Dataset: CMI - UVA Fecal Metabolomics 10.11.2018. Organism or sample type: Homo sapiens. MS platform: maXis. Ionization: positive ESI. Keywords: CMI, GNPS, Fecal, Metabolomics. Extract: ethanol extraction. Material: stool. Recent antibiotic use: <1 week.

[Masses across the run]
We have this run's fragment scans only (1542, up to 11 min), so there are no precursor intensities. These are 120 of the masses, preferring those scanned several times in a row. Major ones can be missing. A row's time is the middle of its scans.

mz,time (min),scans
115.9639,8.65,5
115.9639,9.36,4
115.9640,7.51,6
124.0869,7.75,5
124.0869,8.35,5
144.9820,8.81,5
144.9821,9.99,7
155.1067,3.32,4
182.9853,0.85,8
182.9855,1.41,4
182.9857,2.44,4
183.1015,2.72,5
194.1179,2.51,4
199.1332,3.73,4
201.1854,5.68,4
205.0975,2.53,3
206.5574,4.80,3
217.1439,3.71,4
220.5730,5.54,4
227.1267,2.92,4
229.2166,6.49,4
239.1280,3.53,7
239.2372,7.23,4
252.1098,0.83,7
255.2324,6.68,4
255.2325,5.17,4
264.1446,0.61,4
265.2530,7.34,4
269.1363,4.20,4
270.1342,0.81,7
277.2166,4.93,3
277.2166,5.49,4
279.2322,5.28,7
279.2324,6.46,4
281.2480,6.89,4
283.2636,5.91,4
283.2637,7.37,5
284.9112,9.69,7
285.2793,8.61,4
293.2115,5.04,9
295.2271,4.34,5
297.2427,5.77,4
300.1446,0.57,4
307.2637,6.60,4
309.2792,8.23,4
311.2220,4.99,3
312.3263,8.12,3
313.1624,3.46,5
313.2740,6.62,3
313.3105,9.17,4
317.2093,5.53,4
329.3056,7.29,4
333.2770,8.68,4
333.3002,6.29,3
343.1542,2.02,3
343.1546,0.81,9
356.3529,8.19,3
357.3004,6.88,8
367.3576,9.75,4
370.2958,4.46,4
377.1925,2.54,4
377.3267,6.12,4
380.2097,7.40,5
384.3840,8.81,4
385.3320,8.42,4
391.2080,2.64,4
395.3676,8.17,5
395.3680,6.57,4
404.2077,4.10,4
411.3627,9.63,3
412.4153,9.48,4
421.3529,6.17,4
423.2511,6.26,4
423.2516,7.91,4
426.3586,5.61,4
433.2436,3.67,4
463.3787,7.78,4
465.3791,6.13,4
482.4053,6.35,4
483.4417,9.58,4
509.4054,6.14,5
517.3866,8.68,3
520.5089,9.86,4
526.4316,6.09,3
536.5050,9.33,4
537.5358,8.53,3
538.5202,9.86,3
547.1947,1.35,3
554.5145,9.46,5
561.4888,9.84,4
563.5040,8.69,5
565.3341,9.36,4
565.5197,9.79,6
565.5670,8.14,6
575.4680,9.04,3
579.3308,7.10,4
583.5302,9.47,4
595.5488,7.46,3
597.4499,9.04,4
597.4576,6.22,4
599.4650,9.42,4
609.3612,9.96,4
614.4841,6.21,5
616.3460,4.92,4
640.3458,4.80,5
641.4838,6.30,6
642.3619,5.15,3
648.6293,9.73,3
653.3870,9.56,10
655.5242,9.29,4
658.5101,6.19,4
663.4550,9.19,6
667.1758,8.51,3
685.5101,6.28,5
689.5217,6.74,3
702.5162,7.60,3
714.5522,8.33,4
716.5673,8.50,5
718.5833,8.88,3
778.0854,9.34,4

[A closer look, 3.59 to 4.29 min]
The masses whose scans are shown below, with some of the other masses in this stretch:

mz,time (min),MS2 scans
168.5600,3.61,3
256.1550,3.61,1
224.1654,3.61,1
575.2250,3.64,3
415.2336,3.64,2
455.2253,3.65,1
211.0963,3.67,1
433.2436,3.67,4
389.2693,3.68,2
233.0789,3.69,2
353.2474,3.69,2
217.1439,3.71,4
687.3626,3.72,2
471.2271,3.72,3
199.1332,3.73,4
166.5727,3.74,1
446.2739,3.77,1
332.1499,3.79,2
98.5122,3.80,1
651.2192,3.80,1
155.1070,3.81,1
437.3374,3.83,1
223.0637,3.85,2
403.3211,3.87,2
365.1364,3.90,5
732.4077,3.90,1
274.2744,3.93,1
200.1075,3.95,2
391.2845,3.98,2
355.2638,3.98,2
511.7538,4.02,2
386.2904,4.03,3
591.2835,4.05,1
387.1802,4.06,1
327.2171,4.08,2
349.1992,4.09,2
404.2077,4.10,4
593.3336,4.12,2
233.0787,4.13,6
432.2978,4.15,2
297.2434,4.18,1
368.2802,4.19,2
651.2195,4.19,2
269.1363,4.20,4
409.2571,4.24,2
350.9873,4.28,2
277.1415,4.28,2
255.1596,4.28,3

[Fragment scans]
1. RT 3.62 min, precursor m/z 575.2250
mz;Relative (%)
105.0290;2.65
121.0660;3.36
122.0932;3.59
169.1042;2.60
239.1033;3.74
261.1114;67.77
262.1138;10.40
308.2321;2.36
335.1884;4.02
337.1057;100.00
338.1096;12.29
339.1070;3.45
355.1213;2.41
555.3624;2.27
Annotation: Ion formula probably C31H36NaO9+.

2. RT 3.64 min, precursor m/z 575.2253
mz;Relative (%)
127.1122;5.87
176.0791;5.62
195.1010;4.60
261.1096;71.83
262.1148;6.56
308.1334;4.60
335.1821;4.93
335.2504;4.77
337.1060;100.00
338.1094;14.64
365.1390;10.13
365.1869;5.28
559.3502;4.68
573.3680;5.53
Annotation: Fragment formulas: 337.1060 C20H17O5+, 261.1096 C13H18NaO4+. Ion formula probably C31H36NaO9+.

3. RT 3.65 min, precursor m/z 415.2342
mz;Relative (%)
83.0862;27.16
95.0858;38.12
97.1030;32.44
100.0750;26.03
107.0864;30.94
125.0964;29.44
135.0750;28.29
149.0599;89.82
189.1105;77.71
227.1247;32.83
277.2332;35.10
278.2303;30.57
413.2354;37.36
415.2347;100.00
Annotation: Ion formula probably C21H35O8+. A better scan would help confirm this.

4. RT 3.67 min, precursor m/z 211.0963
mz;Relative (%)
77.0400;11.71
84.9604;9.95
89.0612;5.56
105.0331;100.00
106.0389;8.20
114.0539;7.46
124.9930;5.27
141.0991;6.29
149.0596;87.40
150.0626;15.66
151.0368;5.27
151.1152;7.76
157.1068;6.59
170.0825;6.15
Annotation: Tentatively 2-(2-Hydroxyethoxy)ethyl benzoate, O=C(OCCOCCO)c1ccccc1 (C11H14O4, [M+H]+). Class: Benzene and substituted derivatives. A better scan would help confirm this.
Chance of each structure for C11H14O4 [M+H]+:
2-(2-Hydroxyethoxy)ethyl benzoate, O=C(OCCOCCO)c1ccccc1, p=66%
none of these, p=34%

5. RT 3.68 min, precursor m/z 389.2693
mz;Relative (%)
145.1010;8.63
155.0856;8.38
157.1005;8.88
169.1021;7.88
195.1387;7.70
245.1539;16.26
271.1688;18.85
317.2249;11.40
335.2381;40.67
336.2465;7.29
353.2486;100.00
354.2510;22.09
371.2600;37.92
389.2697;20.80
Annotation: The ion is C24H37O4+.

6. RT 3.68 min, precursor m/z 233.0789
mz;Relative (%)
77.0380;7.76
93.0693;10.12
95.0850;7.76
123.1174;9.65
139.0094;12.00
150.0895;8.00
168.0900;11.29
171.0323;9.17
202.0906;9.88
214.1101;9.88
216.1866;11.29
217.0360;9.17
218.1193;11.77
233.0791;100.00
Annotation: Ion formula probably C11H14NaO4+. A better scan would help confirm this.

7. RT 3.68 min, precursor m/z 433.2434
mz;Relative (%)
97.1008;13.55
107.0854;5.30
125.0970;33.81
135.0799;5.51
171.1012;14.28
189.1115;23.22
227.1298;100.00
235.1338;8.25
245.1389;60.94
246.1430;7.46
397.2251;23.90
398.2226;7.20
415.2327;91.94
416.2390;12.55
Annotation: The ion is C21H37O9+. Class: Glycerolipids.

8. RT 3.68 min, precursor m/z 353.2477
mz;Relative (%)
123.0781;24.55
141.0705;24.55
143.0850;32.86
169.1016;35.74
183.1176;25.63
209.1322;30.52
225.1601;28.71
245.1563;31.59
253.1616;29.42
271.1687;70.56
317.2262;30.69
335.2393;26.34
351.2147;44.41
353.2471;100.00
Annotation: Ion formula probably C24H33O2+. Possibly formed in the source.

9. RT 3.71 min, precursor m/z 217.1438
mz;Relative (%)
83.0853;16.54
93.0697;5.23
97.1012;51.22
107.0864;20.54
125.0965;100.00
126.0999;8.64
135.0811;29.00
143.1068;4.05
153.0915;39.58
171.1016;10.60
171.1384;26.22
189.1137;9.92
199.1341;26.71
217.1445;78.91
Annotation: Assigned product ions: 153.0915 C9H13O2+, 125.0965 C8H13O+, 97.1012 C7H13+. Tentatively azelaic acid monoethyl ester, CCOC(=O)CCCCCCCC(=O)O (C11H20O4, [M+H]+).
Chance of each structure for C11H20O4 [M+H]+:
azelaic acid monoethyl ester, CCOC(=O)CCCCCCCC(=O)O, p=55%
Undecanedioic acid, O=C(O)CCCCCCCCCC(=O)O, p=3%
none of these, p=42%

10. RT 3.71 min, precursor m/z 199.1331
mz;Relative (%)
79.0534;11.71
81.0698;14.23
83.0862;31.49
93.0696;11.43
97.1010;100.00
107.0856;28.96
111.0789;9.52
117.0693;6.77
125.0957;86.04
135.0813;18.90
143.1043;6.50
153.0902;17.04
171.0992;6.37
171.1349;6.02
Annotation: Comes out with scan 9, and the two masses fit one molecule, C11H20O4, as [M+H]+ there and [M+H-H2O]+ here. The ion is then C11H19O3+.
Chance of each structure for C11H20O4 [M+H-H2O]+:
azelaic acid monoethyl ester, CCOC(=O)CCCCCCCC(=O)O, p=30%
none of these, p=70%

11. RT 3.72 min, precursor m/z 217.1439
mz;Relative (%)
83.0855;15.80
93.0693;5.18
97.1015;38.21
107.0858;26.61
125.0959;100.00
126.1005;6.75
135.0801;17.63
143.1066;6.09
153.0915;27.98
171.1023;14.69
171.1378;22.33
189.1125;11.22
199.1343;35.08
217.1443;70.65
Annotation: Peaks explained: 153.0915 C9H13O2+, 125.0959 C8H13O+, 97.1015 C7H13+. Tentatively azelaic acid monoethyl ester, CCOC(=O)CCCCCCCC(=O)O (C11H20O4, [M+H]+).
Chance of each structure for C11H20O4 [M+H]+:
azelaic acid monoethyl ester, CCOC(=O)CCCCCCCC(=O)O, p=55%
Undecanedioic acid, O=C(O)CCCCCCCCCC(=O)O, p=3%
none of these, p=42%

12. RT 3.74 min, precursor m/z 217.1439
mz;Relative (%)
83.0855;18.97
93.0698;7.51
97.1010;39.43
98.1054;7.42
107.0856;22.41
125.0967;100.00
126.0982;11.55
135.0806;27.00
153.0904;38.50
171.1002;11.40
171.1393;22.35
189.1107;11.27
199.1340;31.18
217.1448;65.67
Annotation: Tentatively azelaic acid monoethyl ester, CCOC(=O)CCCCCCCC(=O)O (C11H20O4, [M+H]+).
Chance of each structure for C11H20O4 [M+H]+:
azelaic acid monoethyl ester, CCOC(=O)CCCCCCCC(=O)O, p=54%
Undecanedioic acid, O=C(O)CCCCCCCCCC(=O)O, p=3%
none of these, p=43%

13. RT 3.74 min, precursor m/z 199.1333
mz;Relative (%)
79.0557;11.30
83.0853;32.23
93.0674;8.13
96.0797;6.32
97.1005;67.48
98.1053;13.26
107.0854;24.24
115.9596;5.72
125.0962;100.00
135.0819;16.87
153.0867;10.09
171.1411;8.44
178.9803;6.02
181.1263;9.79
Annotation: Elutes with scan 9, and together they fit one molecule, C11H20O4, as [M+H]+ there and [M+H-H2O]+ here. So this ion is probably C11H19O3+.

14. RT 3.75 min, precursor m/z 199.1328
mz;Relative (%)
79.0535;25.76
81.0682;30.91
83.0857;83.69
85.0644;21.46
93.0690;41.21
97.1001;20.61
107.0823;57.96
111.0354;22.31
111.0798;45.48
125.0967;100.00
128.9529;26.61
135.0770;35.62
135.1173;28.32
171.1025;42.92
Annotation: Elutes with scan 9, and the two masses fit one molecule, C11H20O4, as [M+H]+ there and [M+H-H2O]+ here. The ion is then C11H19O3+.

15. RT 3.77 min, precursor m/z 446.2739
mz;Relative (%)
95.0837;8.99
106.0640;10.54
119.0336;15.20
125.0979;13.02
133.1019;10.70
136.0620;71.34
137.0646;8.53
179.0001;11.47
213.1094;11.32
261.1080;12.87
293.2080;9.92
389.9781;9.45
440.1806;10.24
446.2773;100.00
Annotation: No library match. Formula: undetermined. By mass alone: 136.0620 C5H6N5+, 119.0336 C4H7O4+. Possible markers: 136.0620 (protonated adenine).

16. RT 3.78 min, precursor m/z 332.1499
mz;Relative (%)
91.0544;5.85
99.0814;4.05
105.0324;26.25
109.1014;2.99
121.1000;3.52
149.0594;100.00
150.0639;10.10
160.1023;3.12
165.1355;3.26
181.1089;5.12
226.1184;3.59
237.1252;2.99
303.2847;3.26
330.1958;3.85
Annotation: The ion is C18H22NO5+. A better scan would help confirm this.

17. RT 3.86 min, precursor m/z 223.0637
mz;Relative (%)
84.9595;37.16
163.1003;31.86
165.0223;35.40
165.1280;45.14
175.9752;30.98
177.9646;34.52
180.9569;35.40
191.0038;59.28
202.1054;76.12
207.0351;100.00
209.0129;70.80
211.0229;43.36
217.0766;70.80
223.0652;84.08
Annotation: Ion formula probably C9H19S3+. A better scan would help confirm this. Much of the strong signal is not assigned to this ion.

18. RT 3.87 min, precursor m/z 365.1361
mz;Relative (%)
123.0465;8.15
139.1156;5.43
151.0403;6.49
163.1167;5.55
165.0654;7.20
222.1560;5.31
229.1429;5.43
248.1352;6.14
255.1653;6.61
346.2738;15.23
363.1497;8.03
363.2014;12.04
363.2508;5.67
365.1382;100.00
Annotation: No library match. Formula: undetermined. By mass alone: 165.0654 C8H9N2O2+.

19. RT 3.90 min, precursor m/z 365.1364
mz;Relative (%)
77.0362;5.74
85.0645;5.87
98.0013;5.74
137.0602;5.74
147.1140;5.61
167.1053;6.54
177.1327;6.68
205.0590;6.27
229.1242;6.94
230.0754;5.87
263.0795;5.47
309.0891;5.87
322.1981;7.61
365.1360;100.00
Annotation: Ion formula probably C20H22NaO5+. A better scan would help confirm this.

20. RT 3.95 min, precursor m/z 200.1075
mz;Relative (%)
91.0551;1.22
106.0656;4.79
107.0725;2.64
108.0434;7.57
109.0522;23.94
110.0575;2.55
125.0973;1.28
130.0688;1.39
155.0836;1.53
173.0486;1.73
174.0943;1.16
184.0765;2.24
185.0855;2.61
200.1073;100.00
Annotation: C13H14NO+; most likely C13H13NO as [M+H]+. No structure assigned. Class: Benzene and substituted derivatives. A better scan would help confirm this.

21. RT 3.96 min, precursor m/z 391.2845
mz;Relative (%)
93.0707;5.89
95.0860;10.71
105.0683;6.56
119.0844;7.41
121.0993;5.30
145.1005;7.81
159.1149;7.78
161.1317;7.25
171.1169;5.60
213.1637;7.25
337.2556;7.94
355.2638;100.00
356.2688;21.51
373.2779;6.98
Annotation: Fragments: 355.2638 C24H35O2+, 145.1005 C11H13+, 95.0860 C7H11+. [M+H-H2O]+ of C24H40O5; probably cholic acid, CC(CCC(=O)O)C1CCC2C3C(O)CC4CC(O)CCC4(C)C3CC(O)C12C or a near isomer. Class: Steroids and steroid derivatives.
Chance of each structure:
cholic acid, CC(CCC(=O)O)C1CCC2C3C(O)CC4CC(O)CCC4(C)C3CC(O)C12C as [M+H-H2O]+, p=35%
CC(CCC(=O)O)C1CCC2C3CCC4CC(O)CCC4(C)C34OC4CC12C as [M+H]+, p=4%
3beta-Hydroxy-11-oxo-5beta-cholan-24-oic Acid, CC(CCC(=O)O)C1CCC2C3CCC4CC(O)CCC4(C)C3C(=O)CC12C as [M+H]+, p=4%
CC(CCC(=O)O)C1CCC2C3C(O)CC4CC(O)CCC4(C)C3C(O)CC12C as [M+H-H2O]+, p=4%
3alpha,12alpha,15alpha-Trihydroxy-5beta-cholan-24-oic Acid, CC(CCC(=O)O)C1CC(O)C2C3CCC4CC(O)CCC4(C)C3CC(O)C12C as [M+H-H2O]+, p=4%
none of these, p=49%

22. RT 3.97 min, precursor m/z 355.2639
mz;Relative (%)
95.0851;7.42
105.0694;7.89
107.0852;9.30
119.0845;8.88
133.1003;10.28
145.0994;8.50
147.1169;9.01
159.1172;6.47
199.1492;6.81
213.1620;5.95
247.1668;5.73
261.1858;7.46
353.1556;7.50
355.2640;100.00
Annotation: The ion is C24H35O2+.

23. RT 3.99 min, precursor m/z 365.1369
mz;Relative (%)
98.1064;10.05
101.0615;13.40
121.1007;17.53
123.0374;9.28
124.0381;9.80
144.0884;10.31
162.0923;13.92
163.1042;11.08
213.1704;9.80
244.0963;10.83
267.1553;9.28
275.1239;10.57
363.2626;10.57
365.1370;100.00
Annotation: Ion formula probably C20H22NaO5+. A better scan would help confirm this.

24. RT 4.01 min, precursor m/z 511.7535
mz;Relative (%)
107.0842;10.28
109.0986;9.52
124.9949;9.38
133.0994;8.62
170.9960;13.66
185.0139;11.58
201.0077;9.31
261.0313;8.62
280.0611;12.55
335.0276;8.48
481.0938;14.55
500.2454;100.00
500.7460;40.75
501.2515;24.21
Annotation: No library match. Formula: undetermined.

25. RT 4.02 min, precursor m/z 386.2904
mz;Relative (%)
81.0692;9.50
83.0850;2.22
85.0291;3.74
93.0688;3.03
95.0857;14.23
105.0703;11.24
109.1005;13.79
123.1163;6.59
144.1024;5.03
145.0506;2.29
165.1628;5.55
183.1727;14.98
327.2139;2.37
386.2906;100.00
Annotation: Fragments: 109.1005 C8H13+, 105.0703 C8H9+, 95.0857 C7H11+, 81.0692 C6H9+. The ion is C21H40NO5+.

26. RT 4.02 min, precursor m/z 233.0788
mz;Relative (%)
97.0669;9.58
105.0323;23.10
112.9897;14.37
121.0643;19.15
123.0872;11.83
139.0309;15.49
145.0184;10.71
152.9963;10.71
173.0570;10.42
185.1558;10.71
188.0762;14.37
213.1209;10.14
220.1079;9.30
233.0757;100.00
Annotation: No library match. Formula: undetermined. Precursor loses C2H4O2 to 173.0570. By mass alone: 121.0643 C8H9O+.

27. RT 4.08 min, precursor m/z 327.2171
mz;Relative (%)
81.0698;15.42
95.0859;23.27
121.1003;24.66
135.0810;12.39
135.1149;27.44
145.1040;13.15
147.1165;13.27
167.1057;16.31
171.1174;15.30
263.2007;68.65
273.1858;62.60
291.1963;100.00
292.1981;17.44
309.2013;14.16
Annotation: Peaks explained: 291.1963 C18H27O3+, 273.1858 C18H25O2+, 263.2007 C17H27O2+. C18H31O5+; most likely C18H30O5 as [M+H]+. No structure assigned.

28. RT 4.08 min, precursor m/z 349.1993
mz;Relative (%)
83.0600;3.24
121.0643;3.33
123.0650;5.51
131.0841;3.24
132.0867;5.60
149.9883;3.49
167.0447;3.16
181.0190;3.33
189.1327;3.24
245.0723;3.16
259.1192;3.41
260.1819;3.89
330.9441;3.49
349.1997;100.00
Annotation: Elutes with scan 27, and the two masses fit one molecule, C18H30O5, as [M+H]+ there and [M+Na]+ here. So this ion is probably C18H30NaO5+.

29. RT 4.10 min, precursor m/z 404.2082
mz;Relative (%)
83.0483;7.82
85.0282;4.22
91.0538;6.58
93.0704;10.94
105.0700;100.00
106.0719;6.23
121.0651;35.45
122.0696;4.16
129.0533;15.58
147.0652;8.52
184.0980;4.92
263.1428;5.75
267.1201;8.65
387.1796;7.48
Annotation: Assigned ions: 121.0651 C8H9O+, 105.0700 C8H9+, 93.0704 C7H9+. C22H30NO6+; most likely C22H26O6 as [M+NH4]+. No structure assigned.
Chance of each structure for C22H26O6 [M+NH4]+:
Cc1ccc(C2OC3COC(c4ccc(C)cc4)OC3C(C(O)CO)O2)cc1, p=47%
Cc1ccc(C2OCC(C(O)C(O)C3COC(c4ccc(C)cc4)O3)O2)cc1, p=9%
Cc1ccccc1C1OC2COC(c3ccccc3C)OC2C(C(O)CO)O1, p=4%
Cc1ccc(C2OCC(C3OC(c4ccc(C)cc4)OC3C(O)CO)O2)cc1, p=3%
none of these, p=37%

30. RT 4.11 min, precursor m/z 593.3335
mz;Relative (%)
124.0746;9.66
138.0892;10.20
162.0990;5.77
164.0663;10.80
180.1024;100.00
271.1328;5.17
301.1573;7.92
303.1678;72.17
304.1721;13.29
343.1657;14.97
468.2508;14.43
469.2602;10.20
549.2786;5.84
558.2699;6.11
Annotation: Fragments: 343.1657 C19H23N2O4+, 271.1328 C17H19O3+, 180.1024 C10H14NO2+, 164.0663 C4H10N3O4+. C33H45N4O6+; most likely C33H44N4O6 as [M+H]+. No structure assigned.
Chance of each structure for C33H44N4O6 [M+H]+:
Urobilinogen, CCC1=C(C)C(Cc2[nH]c(Cc3[nH]c(CC4NC(=O)C(C)=C4CC)c(C)c3CCC(=O)O)c(CCC(=O)O)c2C)NC1=O, p=47%
CCC1=C(C)C(Cc2[nH]c(Cc3[nH]c(CC4NC(=O)C(CC)=C4C)c(C)c3CCC(=O)O)c(CCC(=O)O)c2C)NC1=O, p=14%
none of these, p=39%

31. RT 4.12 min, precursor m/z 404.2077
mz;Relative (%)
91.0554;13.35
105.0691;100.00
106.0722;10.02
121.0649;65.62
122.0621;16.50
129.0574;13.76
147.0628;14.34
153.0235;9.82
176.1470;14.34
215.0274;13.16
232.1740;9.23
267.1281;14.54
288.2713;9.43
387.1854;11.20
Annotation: Ion formula probably C22H30NO6+. A better scan would help confirm this.
Chance of each structure for C22H26O6 [M+NH4]+:
Cc1ccc(C2OC3COC(c4ccc(C)cc4)OC3C(C(O)CO)O2)cc1, p=31%
none of these, p=69%

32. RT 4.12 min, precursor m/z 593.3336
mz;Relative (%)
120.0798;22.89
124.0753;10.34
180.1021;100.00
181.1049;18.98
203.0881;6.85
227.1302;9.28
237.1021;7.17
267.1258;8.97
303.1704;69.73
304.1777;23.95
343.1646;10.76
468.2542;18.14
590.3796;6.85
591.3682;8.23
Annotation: C33H45N4O6+; most likely C33H44N4O6 as [M+H]+. No structure assigned. Class: Tetrapyrroles and derivatives.
Chance of each structure for C33H44N4O6 [M+H]+:
Urobilinogen, CCC1=C(C)C(Cc2[nH]c(Cc3[nH]c(CC4NC(=O)C(C)=C4CC)c(C)c3CCC(=O)O)c(CCC(=O)O)c2C)NC1=O, p=46%
none of these, p=54%

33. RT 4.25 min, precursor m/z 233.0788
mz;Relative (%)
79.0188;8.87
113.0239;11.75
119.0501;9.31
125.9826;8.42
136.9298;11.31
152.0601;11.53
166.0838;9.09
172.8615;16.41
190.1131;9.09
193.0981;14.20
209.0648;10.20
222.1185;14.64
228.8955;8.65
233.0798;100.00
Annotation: Ion formula probably C11H14NaO4+. A better scan would help confirm this.

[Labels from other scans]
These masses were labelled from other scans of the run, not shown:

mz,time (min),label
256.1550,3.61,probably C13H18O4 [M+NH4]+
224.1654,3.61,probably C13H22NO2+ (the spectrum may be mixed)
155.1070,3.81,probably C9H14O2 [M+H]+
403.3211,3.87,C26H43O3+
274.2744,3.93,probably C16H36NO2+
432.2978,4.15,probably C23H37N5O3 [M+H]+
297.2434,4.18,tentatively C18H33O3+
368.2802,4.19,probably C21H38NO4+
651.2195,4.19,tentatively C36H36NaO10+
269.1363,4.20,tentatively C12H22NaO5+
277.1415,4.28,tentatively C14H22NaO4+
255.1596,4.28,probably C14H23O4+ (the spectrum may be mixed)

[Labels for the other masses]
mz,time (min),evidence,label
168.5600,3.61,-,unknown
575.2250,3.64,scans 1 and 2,tentatively C31H36NaO9+
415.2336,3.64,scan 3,tentatively C21H35O8+
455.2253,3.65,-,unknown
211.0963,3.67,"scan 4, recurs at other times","tentatively 2-(2-Hydroxyethoxy)ethyl benzoate, C11H14O4 [M+H]+, usually a lab contaminant (perhaps background, or a peak's tail)"
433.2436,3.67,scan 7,C21H37O9+
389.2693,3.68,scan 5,probably C24H37O4+
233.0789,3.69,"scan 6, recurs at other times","tentatively C11H14NaO4+ (perhaps background, or a peak's tail)"
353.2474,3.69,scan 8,tentatively C24H33O2+
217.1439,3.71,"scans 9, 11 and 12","tentatively azelaic acid monoethyl ester, C11H20O4 [M+H]+"
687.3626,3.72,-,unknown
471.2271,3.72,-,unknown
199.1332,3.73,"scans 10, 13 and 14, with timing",probably [M+H-H2O]+ of the molecule that gives 217.1439 (tentatively azelaic acid monoethyl ester)
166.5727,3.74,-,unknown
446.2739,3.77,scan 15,unknown
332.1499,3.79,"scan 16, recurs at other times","probably C18H22NO5+ (perhaps background, or a peak's tail)"
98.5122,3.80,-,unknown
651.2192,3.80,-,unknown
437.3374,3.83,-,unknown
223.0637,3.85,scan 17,tentatively C9H19S3+ (the spectrum may be mixed)
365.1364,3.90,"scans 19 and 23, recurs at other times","tentatively C20H22NaO5+ (perhaps background, or a peak's tail)"
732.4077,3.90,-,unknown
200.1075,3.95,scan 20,probably C13H13NO [M+H]+
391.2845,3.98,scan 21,"likely cholic acid or an isomer, C24H40O5 [M+H-H2O]+"
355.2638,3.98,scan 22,probably C24H35O2+
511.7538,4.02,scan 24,unknown
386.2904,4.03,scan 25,C21H40NO5+
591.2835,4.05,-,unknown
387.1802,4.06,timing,probably [M+H]+ of the molecule that gives 404.2077 (C22H26O6)
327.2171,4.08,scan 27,probably C18H30O5 [M+H]+
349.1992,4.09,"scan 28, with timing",probably [M+Na]+ of the molecule that gives 327.2171 (C18H30O5)
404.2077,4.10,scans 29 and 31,probably C22H26O6 [M+NH4]+
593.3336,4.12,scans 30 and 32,probably C33H44N4O6 [M+H]+
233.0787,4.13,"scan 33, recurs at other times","tentatively C11H14NaO4+ (perhaps background, or a peak's tail)"
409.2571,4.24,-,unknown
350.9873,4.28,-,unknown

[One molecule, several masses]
- At 3.71 min, 2 masses probably come from one molecule, tentatively azelaic acid monoethyl ester (C11H20O4): 217.1439 [M+H]+ and 199.1332 [M+H-H2O]+.
- At 4.08 min, 2 masses probably come from one molecule, C18H30O5: 327.2171 [M+H]+ and 349.1992 [M+Na]+.
- At 4.10 min, 2 masses probably come from one molecule, C22H26O6: 404.2077 [M+NH4]+ and 387.1802 [M+H]+.